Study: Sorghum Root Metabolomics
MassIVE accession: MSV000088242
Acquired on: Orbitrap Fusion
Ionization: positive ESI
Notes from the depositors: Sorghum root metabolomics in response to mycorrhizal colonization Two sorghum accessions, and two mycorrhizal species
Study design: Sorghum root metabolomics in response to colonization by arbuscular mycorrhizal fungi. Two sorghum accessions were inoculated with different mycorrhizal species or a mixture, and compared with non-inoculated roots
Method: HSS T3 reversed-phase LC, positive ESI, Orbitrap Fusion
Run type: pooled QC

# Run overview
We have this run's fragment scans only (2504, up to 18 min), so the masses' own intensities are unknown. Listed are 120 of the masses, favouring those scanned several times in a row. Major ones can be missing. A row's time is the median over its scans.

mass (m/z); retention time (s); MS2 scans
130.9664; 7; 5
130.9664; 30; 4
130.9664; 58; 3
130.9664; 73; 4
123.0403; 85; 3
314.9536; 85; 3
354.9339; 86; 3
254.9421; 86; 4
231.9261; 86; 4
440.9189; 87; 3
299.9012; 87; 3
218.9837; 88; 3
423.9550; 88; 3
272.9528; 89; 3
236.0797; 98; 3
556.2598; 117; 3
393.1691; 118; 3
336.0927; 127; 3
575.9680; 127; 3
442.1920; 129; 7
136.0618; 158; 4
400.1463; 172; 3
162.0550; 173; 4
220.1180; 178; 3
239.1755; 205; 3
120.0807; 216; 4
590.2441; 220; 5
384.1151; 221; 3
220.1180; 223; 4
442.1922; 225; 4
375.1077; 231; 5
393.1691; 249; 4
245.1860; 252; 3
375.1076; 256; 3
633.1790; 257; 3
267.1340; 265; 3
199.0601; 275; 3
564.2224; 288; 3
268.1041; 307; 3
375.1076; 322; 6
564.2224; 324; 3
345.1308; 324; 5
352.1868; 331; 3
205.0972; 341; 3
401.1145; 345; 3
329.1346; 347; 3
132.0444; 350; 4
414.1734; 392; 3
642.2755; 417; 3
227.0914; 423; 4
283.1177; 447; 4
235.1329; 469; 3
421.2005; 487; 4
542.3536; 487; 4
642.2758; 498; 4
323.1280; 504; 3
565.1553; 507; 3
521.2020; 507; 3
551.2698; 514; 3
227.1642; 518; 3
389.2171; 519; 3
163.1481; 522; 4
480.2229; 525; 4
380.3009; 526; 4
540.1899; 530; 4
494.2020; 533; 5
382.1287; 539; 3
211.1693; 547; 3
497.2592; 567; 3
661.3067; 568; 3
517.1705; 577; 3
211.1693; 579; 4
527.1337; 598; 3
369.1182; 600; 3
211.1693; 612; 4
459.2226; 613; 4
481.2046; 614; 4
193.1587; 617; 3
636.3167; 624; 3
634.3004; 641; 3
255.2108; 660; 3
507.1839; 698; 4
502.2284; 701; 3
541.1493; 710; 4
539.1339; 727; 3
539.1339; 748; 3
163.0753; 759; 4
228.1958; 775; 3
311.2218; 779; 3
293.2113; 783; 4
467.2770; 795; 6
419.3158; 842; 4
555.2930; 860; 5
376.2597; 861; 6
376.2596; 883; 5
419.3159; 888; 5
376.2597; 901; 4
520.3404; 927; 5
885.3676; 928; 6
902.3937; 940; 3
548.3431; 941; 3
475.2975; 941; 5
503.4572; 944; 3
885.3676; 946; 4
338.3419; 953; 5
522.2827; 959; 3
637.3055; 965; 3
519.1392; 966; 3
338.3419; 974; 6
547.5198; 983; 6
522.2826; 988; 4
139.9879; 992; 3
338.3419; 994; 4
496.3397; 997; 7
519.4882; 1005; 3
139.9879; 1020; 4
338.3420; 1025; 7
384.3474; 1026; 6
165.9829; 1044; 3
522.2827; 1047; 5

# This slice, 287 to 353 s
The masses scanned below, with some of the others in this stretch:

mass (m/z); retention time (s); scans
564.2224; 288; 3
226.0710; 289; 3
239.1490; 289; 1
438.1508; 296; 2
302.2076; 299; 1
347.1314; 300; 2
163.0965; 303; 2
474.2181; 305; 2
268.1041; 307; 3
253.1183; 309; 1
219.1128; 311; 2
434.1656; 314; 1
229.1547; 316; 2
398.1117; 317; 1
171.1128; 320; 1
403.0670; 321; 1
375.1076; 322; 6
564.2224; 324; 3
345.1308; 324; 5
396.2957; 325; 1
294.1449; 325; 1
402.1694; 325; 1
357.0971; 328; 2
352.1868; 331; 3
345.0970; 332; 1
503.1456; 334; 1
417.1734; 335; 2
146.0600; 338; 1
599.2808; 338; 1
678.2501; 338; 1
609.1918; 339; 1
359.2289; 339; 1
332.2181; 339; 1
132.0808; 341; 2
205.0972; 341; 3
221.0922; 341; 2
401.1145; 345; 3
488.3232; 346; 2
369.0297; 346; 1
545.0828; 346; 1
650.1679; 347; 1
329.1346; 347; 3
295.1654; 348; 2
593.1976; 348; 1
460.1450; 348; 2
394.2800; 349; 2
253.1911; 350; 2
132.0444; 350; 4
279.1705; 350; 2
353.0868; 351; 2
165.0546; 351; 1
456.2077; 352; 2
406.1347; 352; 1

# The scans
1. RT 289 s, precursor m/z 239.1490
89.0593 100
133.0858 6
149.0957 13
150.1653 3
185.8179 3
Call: Assigned ions: 149.0957 C10H13O+, 89.0593 C4H9O2+. Tentatively pentaethylene glycol, OCCOCCOCCOCCOCCO (C10H22O6, [M+H]+). Confidence 0.51.
Chance of each structure for C10H22O6 [M+H]+:
51% pentaethylene glycol, OCCOCCOCCOCCOCCO
49% not listed

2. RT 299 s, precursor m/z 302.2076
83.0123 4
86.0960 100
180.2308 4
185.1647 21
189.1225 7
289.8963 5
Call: Assigned ions: 189.1225 C8H17N2O3+, 185.1647 C10H21N2O+, 86.0960 C5H12N+. Ion C14H28N3O4+, likely [M+H]+ of C14H27N3O4; structure open. Confidence 0.95. Likely class: Polypeptides.

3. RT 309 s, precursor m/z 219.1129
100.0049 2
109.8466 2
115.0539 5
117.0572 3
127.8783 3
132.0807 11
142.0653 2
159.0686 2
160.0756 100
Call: Peaks explained: 160.0756 C10H10NO+, 132.0807 C9H10N+, 115.0539 C9H7+. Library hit: N-Acetylserotonin; C12H14N2O2; [M+H]+; CC(=O)NCCc1c[nH]c2ccc(O)cc12. Compound class: Organoheterocyclic compounds / Indoles and derivatives.

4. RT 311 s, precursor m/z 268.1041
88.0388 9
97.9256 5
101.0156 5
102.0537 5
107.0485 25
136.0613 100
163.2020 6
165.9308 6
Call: Peaks explained: 136.0613 C5H6N5+, 107.0485 C7H7O+, 102.0537 C4H8NO2+, 88.0388 C3H6NO2+. Ion C10H14N5O4+, likely [M+H]+ of C10H13N5O4; structure open. Confidence 0.70.
Chance of each structure for C10H13N5O4 [M+H]+:
13% 2-(hydroxymethyl)-5-(2-imino-1H-purin-9-yl)oxolane-3,4-diol, N=c1nc2c(c[nH]1)ncn2C1OC(CO)C(O)C1O
6% Adenosine, Nc1ncnc2c1ncn2C1OC(CO)C(O)C1O
3% 2-(6-aminopurin-9-yl)oxane-3,4,5-triol, Nc1ncnc2c1ncn2C1OCC(O)C(O)C1O
78% not listed

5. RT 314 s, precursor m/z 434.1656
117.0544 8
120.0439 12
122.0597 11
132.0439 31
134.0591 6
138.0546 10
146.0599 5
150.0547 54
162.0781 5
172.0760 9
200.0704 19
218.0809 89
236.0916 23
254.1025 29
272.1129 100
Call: Peaks explained: 272.1129 C12H18NO6+, 218.0809 C12H12NO3+. Ion C18H28NO11+, likely [M+H]+ of C18H27NO11; structure open. Confidence 0.98.
Chance of each structure for C18H27NO11 [M+H]+:
11% O=C(O)c1ccccc1NCC(O)C(OC1OC(CO)C(O)C(O)C1O)C(O)CO (in silico)
6% O=C(O)c1ccccc1NCC(O)C(O)C(O)COC1OC(CO)C(O)C(O)C1O (in silico)
3% O=C(O)c1ccccc1NCC(O)C(O)C(CO)OC1OC(CO)C(O)C(O)C1O (in silico)
80% not listed

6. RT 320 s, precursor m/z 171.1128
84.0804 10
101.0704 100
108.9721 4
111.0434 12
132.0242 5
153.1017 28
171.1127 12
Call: Peaks explained: 153.1017 C8H13N2O+, 111.0434 C6H7O2+, 101.0704 C4H9N2O+. Ion formula C8H15N2O2+; adduct and structure open. Confidence 1.00.

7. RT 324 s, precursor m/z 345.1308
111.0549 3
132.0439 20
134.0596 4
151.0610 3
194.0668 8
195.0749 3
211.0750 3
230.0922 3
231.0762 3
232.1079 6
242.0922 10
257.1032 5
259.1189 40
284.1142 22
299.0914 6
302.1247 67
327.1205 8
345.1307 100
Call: Probably not a sample metabolite as such: calcium adduct ion, CaC11H26N2O6Na+. Confidence 0.56.

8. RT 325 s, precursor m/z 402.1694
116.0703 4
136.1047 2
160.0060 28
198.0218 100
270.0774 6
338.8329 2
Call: Tentative formulas, best first: C17H28N3O6S+ 0.49.

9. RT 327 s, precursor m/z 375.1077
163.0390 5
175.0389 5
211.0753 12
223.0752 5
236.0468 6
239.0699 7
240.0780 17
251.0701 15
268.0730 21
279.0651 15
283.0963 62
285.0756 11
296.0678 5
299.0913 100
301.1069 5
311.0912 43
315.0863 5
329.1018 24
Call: Assigned ions: 329.1018 C18H17O6+, 311.0912 C18H15O5+, 299.0913 C17H15O5+, 283.0963 C17H15O4+, 279.0651 C17H11O4+, 251.0701 C16H11O3+. Ion C19H19O8+, likely [M+H]+ of C19H18O8; structure open. Confidence 0.86.
Chance of each structure for C19H18O8 [M+H]+:
16% COc1cc(C2Oc3c(OC)cc(C(=O)C(=O)O)cc3C2CO)ccc1O (in silico)
84% not listed

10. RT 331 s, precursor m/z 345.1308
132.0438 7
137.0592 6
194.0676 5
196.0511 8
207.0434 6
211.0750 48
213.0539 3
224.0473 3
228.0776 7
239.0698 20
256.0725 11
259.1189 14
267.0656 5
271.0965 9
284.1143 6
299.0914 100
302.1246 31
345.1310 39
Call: Probably not a sample metabolite as such: calcium adduct ion, CaC11H26N2O6Na+. Confidence 0.54.

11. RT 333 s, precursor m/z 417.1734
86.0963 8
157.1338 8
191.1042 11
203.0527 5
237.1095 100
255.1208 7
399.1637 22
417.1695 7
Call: Mass differences fit C6H12O6 to 237.1095. Small ions: 86.0963 C5H12N+.

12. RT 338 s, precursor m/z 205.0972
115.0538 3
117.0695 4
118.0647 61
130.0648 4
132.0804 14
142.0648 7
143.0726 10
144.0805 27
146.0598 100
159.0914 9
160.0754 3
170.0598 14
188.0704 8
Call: Assigned product ions: 146.0598 C9H8NO+, 118.0647 C8H8N+. Neutral formula C11H12N2O2 ([M+H]+); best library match Tryptophan, SMILES NC(Cc1c[nH]c2ccccc12)C(=O)O. Compound class: Organoheterocyclic compounds / Indoles and derivatives.

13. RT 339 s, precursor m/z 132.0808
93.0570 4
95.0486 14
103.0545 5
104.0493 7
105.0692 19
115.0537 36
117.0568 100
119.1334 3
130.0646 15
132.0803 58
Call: Ion formula C9H10N+; adduct and structure open. Possibly formed in the source. Confidence 1.00.

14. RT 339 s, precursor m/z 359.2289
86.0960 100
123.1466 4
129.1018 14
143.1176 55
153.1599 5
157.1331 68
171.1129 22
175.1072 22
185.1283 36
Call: Ion C16H31N4O5+, likely [M+H]+ of C16H30N4O5; structure open. Confidence 1.00. Likely class: Polypeptides.

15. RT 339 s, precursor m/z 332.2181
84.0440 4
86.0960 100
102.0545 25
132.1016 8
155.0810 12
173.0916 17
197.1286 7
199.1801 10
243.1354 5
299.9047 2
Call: Fragments: 102.0545 C4H8NO2+, 86.0960 C5H12N+. Ion C15H30N3O5+, likely [M+H]+ of C15H29N3O5; structure open. Confidence 0.95.

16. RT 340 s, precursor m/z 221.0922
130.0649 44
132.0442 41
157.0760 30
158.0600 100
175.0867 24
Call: Fragments: 175.0867 C10H11N2O+, 158.0600 C10H8NO+, 157.0760 C10H9N2+, 132.0442 C8H6NO+, 130.0649 C9H8N+. Tentatively Oxindolylalanine, NC(CC1C(=O)Nc2ccccc21)C(=O)O (C11H12N2O3, [M+H]+). Confidence 0.57.
Chance of each structure for C11H12N2O3 [M+H]+:
57% Oxindolylalanine, NC(CC1C(=O)Nc2ccccc21)C(=O)O
6% O=C(O)C1CC2c3ccccc3NOC2N1
5% O=C(O)C1CC2(O)c3ccccc3NC2N1
32% not listed

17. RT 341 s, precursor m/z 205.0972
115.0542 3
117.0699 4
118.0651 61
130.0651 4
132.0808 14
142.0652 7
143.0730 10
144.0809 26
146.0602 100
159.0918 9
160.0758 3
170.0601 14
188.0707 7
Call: Peaks explained: 170.0601 C11H8NO+, 146.0602 C9H8NO+, 144.0809 C10H10N+, 118.0651 C8H8N+. C11H12N2O2, seen as [M+H]+. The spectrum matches Tryptophan, c1(CC(N)C(=O)O)c[nH]c2ccccc12 (MSI level 2). Class: Organoheterocyclic compounds > Indoles and derivatives.

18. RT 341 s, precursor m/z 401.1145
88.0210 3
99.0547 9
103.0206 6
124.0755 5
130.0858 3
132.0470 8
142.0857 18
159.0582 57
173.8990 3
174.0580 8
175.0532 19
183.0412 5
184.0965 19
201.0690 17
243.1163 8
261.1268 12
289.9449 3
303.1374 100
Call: Peaks explained: 184.0965 C9H14NO3+, 175.0532 C6H11N2O2S+, 159.0582 C6H11N2OS+, 142.0857 C7H12NO2+. Ion formula C13H26N2O8PS+; adduct and structure open. Confidence 1.00. Likely class: Carboxylic acids and derivatives.

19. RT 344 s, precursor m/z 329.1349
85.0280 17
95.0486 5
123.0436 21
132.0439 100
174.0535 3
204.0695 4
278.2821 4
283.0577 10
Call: Assigned ions: 132.0439 C8H6NO+, 123.0436 C7H7O2+, 95.0486 C6H7O+, 85.0280 C4H5O2+. Ion C14H21N2O7+, likely [M+NH4]+ of C14H17NO7; structure open. Confidence 0.98.
Chance of each structure for C14H17NO7 [M+NH4]+:
57% Dhurrin, N#CC(OC1OC(CO)C(O)C(O)C1O)c1ccc(O)cc1
43% not listed

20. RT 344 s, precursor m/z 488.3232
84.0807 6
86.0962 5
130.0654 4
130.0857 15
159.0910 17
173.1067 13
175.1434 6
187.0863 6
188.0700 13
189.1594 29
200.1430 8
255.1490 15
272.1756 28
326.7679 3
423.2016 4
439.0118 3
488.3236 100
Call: Tentative formulas, best first: C26H42N5O4+ 0.22. Small ions: 173.1067 C11H13N2+, 159.0910 C10H11N2+, 130.0857 C6H12NO2+, 86.0962 C5H12N+, 84.0807 C5H10N+.

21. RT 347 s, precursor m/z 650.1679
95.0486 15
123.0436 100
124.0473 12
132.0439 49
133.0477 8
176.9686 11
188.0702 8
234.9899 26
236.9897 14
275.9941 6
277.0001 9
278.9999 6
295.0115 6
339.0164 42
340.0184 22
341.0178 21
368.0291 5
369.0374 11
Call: Small ions: 123.0436 C7H7O2+, 95.0486 C6H7O+.

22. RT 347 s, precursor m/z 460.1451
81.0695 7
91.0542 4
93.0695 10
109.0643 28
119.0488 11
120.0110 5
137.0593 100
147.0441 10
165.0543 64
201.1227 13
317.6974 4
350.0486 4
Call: Small ions: 137.0593 C8H9O2+, 109.0643 C7H9O+, 93.0695 C7H9+, 81.0695 C6H9+.

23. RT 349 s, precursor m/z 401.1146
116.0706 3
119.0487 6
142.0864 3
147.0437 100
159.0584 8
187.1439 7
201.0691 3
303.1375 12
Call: Tentatively S-acetylphosphopantotheine, CC(=O)SCCNC(=O)CCNC(=O)C(O)C(C)(C)COP(=O)(O)O (C13H25N2O8PS, [M+H]+). Confidence 0.64. Likely class: Carboxylic acids and derivatives. This scan alone may not settle the call.
Chance of each structure for C13H25N2O8PS [M+H]+:
64% S-acetylphosphopantotheine, CC(=O)SCCNC(=O)CCNC(=O)C(O)C(C)(C)COP(=O)(O)O
36% not listed

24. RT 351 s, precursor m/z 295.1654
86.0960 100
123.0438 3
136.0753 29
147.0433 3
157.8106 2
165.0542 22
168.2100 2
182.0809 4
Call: Tentatively H-Leu-Tyr-OH, CC(C)CC(N)C(=O)NC(Cc1ccc(O)cc1)C(=O)O or a related isomer (C15H22N2O4, [M+H]+). Confidence 0.65. Likely class: Carboxylic acids and derivatives.

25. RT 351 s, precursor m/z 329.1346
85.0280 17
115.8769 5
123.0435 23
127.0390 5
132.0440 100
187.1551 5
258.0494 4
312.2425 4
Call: Peaks explained: 132.0440 C8H6NO+, 123.0435 C7H7O2+, 85.0280 C4H5O2+. Ion C14H21N2O7+, likely [M+NH4]+ of C14H17NO7; structure open. Confidence 0.99.
Chance of each structure for C14H17NO7 [M+NH4]+:
57% Dhurrin, N#CC(OC1OC(CO)C(O)C(O)C1O)c1ccc(O)cc1
43% not listed

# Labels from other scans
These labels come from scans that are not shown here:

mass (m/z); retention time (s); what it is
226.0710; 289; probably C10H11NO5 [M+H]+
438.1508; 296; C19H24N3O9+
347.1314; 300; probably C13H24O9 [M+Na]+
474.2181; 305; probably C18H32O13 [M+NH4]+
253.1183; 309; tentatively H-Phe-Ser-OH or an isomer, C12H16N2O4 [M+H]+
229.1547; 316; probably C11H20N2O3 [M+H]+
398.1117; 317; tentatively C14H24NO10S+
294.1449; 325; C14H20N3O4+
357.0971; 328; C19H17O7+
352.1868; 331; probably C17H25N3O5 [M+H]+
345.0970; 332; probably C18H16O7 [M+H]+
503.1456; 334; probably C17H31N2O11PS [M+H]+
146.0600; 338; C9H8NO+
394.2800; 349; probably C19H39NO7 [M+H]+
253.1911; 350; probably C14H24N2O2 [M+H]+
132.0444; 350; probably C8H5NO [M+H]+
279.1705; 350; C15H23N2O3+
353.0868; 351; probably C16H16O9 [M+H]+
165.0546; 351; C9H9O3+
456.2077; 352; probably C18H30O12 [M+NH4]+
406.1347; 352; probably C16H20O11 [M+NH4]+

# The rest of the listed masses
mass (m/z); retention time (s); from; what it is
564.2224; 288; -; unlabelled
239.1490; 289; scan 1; tentatively pentaethylene glycol, C10H22O6 [M+H]+, usually a lab contaminant
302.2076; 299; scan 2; probably C14H27N3O4 [M+H]+
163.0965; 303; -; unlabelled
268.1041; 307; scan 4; probably C10H13N5O4 [M+H]+
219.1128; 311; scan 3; putatively N-Acetylserotonin, C12H14N2O2 [M+H]+
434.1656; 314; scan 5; probably C18H27NO11 [M+H]+
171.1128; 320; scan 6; C8H15N2O2+
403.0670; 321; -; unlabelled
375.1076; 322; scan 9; probably C19H18O8 [M+H]+
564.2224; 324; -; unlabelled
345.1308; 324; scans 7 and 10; probably a calcium adduct ion
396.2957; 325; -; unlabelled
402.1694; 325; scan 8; unlabelled
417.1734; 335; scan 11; unlabelled
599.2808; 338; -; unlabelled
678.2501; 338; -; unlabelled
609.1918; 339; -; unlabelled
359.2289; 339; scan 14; probably C16H30N4O5 [M+H]+
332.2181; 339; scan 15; probably C15H29N3O5 [M+H]+
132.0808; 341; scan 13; C9H10N+
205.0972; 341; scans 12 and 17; putatively Tryptophan, C11H12N2O2 [M+H]+
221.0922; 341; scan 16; tentatively Oxindolylalanine, C11H12N2O3 [M+H]+
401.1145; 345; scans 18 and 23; tentatively S-acetylphosphopantotheine, C13H25N2O8PS [M+H]+
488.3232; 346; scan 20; unlabelled
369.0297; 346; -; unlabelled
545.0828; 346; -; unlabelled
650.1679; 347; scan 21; unlabelled
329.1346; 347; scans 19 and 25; probably C14H17NO7 [M+NH4]+
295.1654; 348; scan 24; tentatively H-Leu-Tyr-OH or an isomer, C15H22N2O4 [M+H]+
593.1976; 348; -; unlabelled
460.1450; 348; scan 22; unlabelled